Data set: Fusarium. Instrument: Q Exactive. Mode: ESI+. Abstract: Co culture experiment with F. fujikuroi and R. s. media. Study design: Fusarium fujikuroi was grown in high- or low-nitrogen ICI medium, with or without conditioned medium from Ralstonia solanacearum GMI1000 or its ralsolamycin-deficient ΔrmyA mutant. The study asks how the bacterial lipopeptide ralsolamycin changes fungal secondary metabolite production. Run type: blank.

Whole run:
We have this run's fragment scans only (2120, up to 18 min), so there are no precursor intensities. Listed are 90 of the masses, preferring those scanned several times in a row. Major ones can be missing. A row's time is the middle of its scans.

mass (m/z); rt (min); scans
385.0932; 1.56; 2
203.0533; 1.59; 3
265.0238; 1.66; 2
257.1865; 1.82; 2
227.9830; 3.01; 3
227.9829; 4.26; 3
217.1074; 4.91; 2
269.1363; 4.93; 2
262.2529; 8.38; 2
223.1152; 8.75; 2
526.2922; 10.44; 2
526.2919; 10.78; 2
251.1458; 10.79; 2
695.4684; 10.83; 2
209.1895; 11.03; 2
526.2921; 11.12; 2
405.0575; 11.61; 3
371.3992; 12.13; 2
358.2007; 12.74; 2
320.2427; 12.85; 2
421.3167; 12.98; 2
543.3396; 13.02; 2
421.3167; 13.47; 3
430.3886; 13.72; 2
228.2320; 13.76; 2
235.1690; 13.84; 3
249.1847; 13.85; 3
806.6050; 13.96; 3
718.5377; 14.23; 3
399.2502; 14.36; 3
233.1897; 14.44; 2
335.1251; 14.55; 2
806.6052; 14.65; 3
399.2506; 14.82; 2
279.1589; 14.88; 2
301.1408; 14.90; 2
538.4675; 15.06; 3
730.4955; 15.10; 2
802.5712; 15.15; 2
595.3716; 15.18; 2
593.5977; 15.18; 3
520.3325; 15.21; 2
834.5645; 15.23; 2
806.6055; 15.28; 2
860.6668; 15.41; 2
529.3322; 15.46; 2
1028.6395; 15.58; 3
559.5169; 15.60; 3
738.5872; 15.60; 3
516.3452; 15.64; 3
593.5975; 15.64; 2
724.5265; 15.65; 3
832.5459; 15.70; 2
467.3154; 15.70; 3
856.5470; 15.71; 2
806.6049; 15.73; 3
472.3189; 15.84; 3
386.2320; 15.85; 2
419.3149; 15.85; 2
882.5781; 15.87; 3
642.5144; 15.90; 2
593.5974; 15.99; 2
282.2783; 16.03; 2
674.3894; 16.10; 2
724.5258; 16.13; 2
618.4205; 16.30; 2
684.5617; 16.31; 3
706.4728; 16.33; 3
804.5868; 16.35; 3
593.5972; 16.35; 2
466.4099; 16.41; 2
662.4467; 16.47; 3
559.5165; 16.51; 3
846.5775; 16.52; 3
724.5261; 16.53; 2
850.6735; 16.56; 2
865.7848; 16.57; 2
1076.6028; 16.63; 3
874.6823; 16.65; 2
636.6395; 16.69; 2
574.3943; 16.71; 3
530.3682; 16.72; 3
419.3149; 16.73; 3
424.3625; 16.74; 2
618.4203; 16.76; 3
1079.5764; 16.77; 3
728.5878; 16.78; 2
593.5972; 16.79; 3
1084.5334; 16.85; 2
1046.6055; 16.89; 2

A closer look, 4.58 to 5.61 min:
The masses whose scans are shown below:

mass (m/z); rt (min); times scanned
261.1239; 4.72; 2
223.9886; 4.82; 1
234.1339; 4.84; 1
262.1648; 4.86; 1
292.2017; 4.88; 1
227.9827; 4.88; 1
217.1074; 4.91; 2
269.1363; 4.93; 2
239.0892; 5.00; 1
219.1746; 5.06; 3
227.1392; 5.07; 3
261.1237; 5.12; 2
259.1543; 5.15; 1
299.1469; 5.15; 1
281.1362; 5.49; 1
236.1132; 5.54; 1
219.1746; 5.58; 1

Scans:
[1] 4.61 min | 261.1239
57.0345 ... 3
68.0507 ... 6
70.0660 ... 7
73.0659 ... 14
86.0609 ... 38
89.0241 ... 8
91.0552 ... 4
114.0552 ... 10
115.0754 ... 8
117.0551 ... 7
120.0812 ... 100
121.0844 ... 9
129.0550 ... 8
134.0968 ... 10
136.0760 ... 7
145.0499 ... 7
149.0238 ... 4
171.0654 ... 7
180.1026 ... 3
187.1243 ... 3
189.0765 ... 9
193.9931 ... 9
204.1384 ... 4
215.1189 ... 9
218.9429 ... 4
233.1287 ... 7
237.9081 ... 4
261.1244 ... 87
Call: Tentatively cyclo(Phe-4-Hyp), O=C1C(Cc2ccccc2)N=C(O)C2CC(O)CN12 or a related isomer (C14H16N2O3, [M+H]+). Estimated probability 0.56.
Chance of each structure for C14H16N2O3 [M+H]+:
- cyclo(Phe-4-Hyp), O=C1C(Cc2ccccc2)N=C(O)C2CC(O)CN12 (17%)
- cyclo(-L-Phe-D-6-Hyp), O=C1C(Cc2ccccc2)N=C(O)C2(O)CCCN12 (7%)
- not listed (76%)
Annotated peaks:
- 261.1244 C14H17N2O3+ precursor
- 233.1287 C13H17N2O2+ (CO lost)
- 215.1189 C13H15N2O+ (CH2O2 lost)
- 136.0760 C8H10NO+ (C6H7NO2 lost)
- 134.0968 C9H12N+ (C5H5NO3 lost)
- 129.0550 C6H9O3+ (C8H8N2 lost)
- 120.0812 C8H10N+ (C6H7NO3 lost)
- 117.0551 C5H9O3+ (C9H8N2 lost)
- 115.0754 C6H11O2+ (C8H6N2O lost)
- 114.0552 C5H8NO2+ (C9H9NO lost)
- 89.0241 C3H5O3+ (C11H12N2 lost)
- 86.0609 C4H8NO+ (C10H9NO2 lost)
- 73.0659 C4H9O+ (C10H8N2O2 lost)
- 70.0660 C4H8N+ (C10H9NO3 lost)
- 68.0507 C4H6N+ (C10H11NO3 lost)

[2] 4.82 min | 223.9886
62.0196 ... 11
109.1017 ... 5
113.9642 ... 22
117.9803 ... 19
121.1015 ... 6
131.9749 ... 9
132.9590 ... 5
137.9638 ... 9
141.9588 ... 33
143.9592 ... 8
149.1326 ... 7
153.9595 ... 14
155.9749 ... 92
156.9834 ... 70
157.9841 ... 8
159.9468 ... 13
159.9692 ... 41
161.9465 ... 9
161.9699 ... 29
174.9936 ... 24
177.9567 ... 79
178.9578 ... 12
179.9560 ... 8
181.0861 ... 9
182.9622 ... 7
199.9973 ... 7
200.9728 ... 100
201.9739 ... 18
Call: Likely inorganic or metal-containing ion. Estimated probability 0.80.

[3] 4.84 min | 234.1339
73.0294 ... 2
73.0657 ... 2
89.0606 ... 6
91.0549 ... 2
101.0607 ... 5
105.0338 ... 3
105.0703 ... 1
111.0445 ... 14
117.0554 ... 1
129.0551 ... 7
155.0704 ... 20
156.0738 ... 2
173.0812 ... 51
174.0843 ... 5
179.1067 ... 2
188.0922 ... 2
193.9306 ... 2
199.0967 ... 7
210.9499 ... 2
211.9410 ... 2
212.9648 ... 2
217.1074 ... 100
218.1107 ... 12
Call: The ion is C10H20NO5+. Estimated probability 1.00.
Annotated peaks:
- 217.1074 C10H17O5+ (NH3 lost)
- 199.0967 C10H15O4+ (H2O + NH3 lost)
- 173.0812 C8H13O4+ (C2H7NO lost)
- 155.0704 C8H11O3+
- 129.0551 C6H9O3+ (C4H11NO2 lost)
- 111.0445 C6H7O2+
- 101.0607 C5H9O2+ (C5H11NO3 lost)
- 89.0606 C4H9O2+ (C6H11NO3 lost)

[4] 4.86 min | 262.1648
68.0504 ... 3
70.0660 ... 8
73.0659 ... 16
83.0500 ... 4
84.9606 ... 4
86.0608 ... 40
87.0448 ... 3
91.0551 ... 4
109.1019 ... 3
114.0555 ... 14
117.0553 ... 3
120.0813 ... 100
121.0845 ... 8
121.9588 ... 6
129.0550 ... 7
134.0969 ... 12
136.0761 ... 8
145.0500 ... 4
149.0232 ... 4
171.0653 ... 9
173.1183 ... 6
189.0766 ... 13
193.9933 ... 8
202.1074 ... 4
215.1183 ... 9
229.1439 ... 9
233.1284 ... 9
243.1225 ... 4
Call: Ion formula probably C12H24NO5+. This spectrum alone may not be enough to confirm it. Estimated probability 0.62.
Annotated peaks:
- 202.1074 C9H16NO4+ (C3H8O lost)
- 189.0766 C8H13O5+ (C4H11N lost)
- 173.1183 C9H17O3+ (C3H7NO2 lost)
- 129.0550 C6H9O3+ (C6H15NO2 lost)
- 91.0551 C7H7+
- 73.0659 C4H9O+ (C8H15NO4 lost)

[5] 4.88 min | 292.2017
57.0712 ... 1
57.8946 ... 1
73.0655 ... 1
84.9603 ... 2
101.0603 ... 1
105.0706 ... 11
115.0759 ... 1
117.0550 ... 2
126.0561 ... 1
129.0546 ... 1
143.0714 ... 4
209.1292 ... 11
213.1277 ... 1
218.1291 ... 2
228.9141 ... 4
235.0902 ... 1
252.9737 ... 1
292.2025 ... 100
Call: Fragments with one fitting formula: 126.0561 C6H8NO2+, 115.0759 C6H11O2+, 105.0706 C8H9+, 101.0603 C5H9O2+, 73.0655 C4H9O+.

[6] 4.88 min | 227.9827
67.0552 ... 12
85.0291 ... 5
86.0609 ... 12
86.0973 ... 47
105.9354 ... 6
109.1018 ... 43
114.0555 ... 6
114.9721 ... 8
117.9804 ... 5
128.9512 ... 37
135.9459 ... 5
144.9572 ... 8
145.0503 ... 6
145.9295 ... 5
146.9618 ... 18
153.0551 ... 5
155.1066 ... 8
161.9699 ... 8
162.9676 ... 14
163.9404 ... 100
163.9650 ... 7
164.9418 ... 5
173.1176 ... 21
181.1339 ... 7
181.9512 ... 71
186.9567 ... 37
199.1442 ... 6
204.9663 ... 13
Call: Likely inorganic or metal-containing ion. Estimated probability 0.80.

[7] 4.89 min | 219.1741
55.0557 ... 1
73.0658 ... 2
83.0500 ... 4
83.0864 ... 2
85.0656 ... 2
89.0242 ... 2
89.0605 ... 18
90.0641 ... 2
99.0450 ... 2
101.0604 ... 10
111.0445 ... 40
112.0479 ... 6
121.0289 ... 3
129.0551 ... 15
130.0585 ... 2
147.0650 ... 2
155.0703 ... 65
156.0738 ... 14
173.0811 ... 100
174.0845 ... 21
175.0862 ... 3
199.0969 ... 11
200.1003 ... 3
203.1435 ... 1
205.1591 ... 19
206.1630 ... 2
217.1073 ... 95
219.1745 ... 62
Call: The ion is C15H23O+. A better scan would help confirm this. Much of the strong signal is not assigned to this ion.

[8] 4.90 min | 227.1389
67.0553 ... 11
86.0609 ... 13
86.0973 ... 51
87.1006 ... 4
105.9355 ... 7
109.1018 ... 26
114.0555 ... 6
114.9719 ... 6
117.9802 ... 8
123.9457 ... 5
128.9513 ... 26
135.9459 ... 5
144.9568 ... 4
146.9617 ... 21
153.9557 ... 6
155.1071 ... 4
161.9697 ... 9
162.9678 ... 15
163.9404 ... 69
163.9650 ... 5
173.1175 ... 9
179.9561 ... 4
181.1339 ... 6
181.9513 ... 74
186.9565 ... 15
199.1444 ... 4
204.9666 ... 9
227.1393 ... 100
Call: Ion C11H19N2O3+, likely [M+H]+ of C11H18N2O3; structure open. Much of the strong signal is not assigned to this ion.

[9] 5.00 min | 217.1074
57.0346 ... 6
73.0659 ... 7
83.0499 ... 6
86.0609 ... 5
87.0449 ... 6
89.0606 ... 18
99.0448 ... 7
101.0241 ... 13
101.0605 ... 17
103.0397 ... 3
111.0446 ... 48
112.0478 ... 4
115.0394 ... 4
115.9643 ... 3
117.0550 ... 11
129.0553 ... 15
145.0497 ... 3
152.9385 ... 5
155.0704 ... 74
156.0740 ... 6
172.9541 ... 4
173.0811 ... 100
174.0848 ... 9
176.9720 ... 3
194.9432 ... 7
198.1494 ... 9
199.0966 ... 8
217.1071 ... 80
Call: Tentatively Lactone G (AA-DEG), O=C1CCCCC(=O)OCCOCCO1 (C10H16O5, [M+H]+). Estimated probability 0.60.
Chance of each structure for C10H16O5 [M+H]+:
- Lactone G (AA-DEG), O=C1CCCCC(=O)OCCOCCO1 (60%)
- not listed (40%)
Annotated peaks:
- 217.1071 C10H17O5+ precursor
- 199.0966 C10H15O4+ (H2O lost)
- 173.0811 C8H13O4+ (C2H4O lost)
- 155.0704 C8H11O3+ (C2H6O2 lost)
- 129.0553 C6H9O3+ (C4H8O2 lost)
- 117.0550 C5H9O3+ (C5H8O2 lost)
- 111.0446 C6H7O2+ (C4H10O3 lost)
- 101.0605 C5H9O2+ (C5H8O3 lost)
- 101.0241 C4H5O3+ (C6H12O2 lost)
- 99.0448 C5H7O2+ (C5H10O3 lost)
- 89.0606 C4H9O2+ (C6H8O3 lost)
- 87.0449 C4H7O2+ (C6H10O3 lost)
- 83.0499 C5H7O+ (C5H10O4 lost)
- 73.0659 C4H9O+ (C6H8O4 lost)
- 57.0346 C3H5O+ (C7H12O4 lost)

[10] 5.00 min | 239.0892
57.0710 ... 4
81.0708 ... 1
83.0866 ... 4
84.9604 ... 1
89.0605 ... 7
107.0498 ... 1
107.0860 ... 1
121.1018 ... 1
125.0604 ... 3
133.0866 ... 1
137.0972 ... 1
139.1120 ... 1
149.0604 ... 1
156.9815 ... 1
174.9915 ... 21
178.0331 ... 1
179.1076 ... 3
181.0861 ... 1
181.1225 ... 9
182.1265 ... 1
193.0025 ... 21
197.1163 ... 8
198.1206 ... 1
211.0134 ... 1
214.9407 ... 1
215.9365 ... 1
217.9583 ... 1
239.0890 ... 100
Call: The ion is C10H16NaO5+. This ion alone may not settle the call.

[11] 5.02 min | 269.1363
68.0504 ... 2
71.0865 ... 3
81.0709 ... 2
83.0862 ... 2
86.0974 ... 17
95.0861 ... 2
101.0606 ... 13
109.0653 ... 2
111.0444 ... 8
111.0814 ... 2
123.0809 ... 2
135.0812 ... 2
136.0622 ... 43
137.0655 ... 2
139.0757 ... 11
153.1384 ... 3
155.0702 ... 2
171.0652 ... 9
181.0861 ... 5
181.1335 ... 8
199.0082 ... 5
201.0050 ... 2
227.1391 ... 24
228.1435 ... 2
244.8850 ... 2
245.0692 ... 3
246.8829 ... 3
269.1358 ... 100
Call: Fragments with one fitting formula: 153.1384 C9H17N2+, 111.0814 C7H11O+, 101.0606 C5H9O2+, 81.0709 C6H9+, 71.0865 C5H11+.

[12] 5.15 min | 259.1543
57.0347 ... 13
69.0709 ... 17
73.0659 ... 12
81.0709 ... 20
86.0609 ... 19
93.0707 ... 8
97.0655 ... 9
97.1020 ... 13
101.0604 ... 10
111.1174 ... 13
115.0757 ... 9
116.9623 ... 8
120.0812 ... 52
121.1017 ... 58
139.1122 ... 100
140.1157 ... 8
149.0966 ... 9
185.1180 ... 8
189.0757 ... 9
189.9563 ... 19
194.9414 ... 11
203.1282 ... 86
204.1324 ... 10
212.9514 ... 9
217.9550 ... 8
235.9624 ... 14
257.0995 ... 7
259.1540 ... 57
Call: Mass differences fit C6H10O5 to 97.1020. Fragments with one fitting formula: 121.1017 C9H13+, 120.0812 C8H10N+, 115.0757 C6H11O2+, 111.1174 C8H15+, 101.0604 C5H9O2+, 97.1020 C7H13+, 97.0655 C6H9O+, 93.0707 C7H9+, 86.0609 C4H8NO+, 81.0709 C6H9+, 73.0659 C4H9O+, 69.0709 C5H9+.

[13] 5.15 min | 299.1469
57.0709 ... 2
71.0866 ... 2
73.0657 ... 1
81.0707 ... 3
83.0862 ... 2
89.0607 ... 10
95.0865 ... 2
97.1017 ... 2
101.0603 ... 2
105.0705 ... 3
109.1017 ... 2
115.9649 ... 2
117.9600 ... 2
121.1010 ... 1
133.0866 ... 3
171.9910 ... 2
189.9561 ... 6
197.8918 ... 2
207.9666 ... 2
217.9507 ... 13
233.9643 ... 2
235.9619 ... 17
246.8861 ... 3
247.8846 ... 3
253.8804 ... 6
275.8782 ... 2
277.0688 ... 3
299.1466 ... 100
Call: Fragments with one fitting formula: 133.0866 C6H13O3+, 121.1010 C9H13+, 109.1017 C8H13+, 105.0705 C8H9+, 101.0603 C5H9O2+, 97.1017 C7H13+, 95.0865 C7H11+, 89.0607 C4H9O2+, 83.0862 C6H11+, 81.0707 C6H9+, 73.0657 C4H9O+, 71.0866 C5H11+, 57.0709 C4H9+.

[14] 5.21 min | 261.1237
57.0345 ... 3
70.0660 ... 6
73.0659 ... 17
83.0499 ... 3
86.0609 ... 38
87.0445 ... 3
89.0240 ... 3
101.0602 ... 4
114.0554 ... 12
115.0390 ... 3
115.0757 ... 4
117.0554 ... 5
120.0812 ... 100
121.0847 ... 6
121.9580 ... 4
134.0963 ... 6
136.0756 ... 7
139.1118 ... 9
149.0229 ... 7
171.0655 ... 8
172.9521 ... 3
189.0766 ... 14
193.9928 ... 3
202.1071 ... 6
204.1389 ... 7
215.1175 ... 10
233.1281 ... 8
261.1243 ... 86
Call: Tentatively cyclo(Phe-4-Hyp), O=C1C(Cc2ccccc2)N=C(O)C2CC(O)CN12 or a related isomer (C14H16N2O3, [M+H]+). Estimated probability 0.56.
Chance of each structure for C14H16N2O3 [M+H]+:
- cyclo(Phe-4-Hyp), O=C1C(Cc2ccccc2)N=C(O)C2CC(O)CN12 (17%)
- cyclo(-L-Phe-D-6-Hyp), O=C1C(Cc2ccccc2)N=C(O)C2(O)CCCN12 (7%)
- not listed (76%)
Annotated peaks:
- 261.1243 C14H17N2O3+ precursor
- 233.1281 C13H17N2O2+ (CO lost)
- 149.0229 C8H5O3+ (C6H12N2 lost)
- 136.0756 C8H10NO+ (C6H7NO2 lost)
- 134.0963 C9H12N+ (C5H5NO3 lost)
- 120.0812 C8H10N+ (C6H7NO3 lost)
- 117.0554 C5H9O3+ (C9H8N2 lost)
- 114.0554 C5H8NO2+ (C9H9NO lost)
- 86.0609 C4H8NO+ (C10H9NO2 lost)
- 73.0659 C4H9O+ (C10H8N2O2 lost)
- 70.0660 C4H8N+ (C10H9NO3 lost)

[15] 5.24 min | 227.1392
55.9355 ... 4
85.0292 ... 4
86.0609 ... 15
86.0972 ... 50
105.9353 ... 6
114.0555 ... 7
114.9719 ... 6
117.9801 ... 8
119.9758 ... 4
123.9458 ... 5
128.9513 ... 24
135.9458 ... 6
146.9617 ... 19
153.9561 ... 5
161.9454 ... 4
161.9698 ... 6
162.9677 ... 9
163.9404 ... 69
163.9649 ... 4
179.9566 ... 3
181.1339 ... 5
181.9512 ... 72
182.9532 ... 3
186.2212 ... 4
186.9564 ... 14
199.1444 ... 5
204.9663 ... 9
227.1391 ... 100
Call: The ion is C11H19N2O3+. A better scan would help confirm this. Much of the strong signal is not assigned to this ion.

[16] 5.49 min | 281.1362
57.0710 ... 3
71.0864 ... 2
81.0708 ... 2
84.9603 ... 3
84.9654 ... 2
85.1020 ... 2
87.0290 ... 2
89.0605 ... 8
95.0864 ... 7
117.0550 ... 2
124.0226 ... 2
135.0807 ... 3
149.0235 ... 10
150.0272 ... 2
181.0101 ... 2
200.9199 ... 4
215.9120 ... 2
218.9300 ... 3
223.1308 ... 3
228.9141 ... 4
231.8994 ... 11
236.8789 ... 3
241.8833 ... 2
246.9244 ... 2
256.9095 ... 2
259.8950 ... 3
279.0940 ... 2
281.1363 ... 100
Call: Fragments with one fitting formula: 117.0550 C5H9O3+, 95.0864 C7H11+, 89.0605 C4H9O2+, 85.1020 C6H13+, 81.0708 C6H9+, 71.0864 C5H11+.

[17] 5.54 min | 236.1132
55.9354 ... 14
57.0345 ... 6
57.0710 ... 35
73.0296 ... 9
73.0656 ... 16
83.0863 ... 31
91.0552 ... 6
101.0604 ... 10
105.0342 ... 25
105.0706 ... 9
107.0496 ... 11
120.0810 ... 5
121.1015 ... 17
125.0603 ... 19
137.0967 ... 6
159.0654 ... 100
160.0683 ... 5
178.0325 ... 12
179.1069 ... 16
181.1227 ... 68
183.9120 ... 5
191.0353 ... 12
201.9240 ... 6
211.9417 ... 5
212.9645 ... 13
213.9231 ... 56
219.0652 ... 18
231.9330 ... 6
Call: Ion formula probably C9H18NO6+. A better scan would help confirm this. Estimated probability 0.82.
Chance of each structure for C9H14O6 [M+NH4]+:
- triacetin, CC(=O)OCC(COC(C)=O)OC(C)=O (23%)
- not listed (77%)
Annotated peaks:
- 159.0654 C7H11O4+ (C2H7NO2 lost)
- 125.0603 C7H9O2+
- 120.0810 C8H10N+
- 107.0496 C7H7O+
- 105.0706 C8H9+
- 105.0342 C7H5O+
- 101.0604 C5H9O2+ (C4H9NO4 lost)
- 91.0552 C7H7+
- 83.0863 C6H11+ (C3H7NO6 lost)
- 73.0656 C4H9O+ (C5H9NO5 lost)
- 73.0296 C3H5O2+ (C6H13NO4 lost)
- 57.0710 C4H9+ (C5H9NO6 lost)
- 57.0345 C3H5O+ (C6H13NO5 lost)

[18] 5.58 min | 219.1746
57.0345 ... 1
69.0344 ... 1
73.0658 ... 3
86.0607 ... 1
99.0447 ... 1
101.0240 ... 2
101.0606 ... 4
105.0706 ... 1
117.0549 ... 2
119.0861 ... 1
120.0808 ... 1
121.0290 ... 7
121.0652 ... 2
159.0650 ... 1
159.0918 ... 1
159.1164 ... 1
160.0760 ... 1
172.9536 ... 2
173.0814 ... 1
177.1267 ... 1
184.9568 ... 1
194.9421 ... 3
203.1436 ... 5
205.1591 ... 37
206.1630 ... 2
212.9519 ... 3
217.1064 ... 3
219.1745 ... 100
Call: Ion formula probably C15H23O+. Estimated probability 0.83.
Annotated peaks:
- 219.1745 C15H23O+ precursor
- 205.1591 C14H21O+ (CH2 lost)
- 203.1436 C14H19O+ (CH4 lost)
- 121.0652 C8H9O+ (C7H14 lost)
- 73.0658 C4H9O+ (C11H14 lost)

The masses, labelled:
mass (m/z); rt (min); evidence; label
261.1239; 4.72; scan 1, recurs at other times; tentatively cyclo(Phe-4-Hyp) or an isomer, C14H16N2O3 [M+H]+ (perhaps background, or a peak's tail)
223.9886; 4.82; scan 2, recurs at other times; probably an inorganic or metal-containing ion (perhaps background, or a peak's tail)
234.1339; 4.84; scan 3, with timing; probably [M+NH4]+ of the molecule that gives 217.1074 (tentatively Lactone G (AA-DEG)), usually a lab contaminant
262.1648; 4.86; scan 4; tentatively C12H24NO5+
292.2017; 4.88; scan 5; unknown
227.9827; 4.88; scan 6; probably an inorganic or metal-containing ion
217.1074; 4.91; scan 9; tentatively Lactone G (AA-DEG), C10H16O5 [M+H]+, usually a lab contaminant
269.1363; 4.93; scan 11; unknown
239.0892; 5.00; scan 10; probably C10H16NaO5+
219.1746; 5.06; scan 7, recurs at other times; probably C15H23O+ (the spectrum may be mixed) (perhaps background, or a peak's tail)
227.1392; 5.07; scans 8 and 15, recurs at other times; probably C11H18N2O3 [M+H]+ (the spectrum may be mixed) (perhaps background, or a peak's tail)
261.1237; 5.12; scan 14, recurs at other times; tentatively cyclo(Phe-4-Hyp) or an isomer, C14H16N2O3 [M+H]+ (perhaps background, or a peak's tail)
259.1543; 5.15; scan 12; unknown
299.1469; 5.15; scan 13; unknown
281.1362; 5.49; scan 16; unknown
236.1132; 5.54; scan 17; tentatively C9H18NO6+
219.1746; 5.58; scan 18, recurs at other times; tentatively C15H23O+ (perhaps background, or a peak's tail)

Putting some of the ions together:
- At 4.91 min, 2 masses probably come from one molecule, tentatively Lactone G (AA-DEG) (C10H16O5), usually a lab contaminant: 217.1074 [M+H]+ and 234.1339 [M+NH4]+.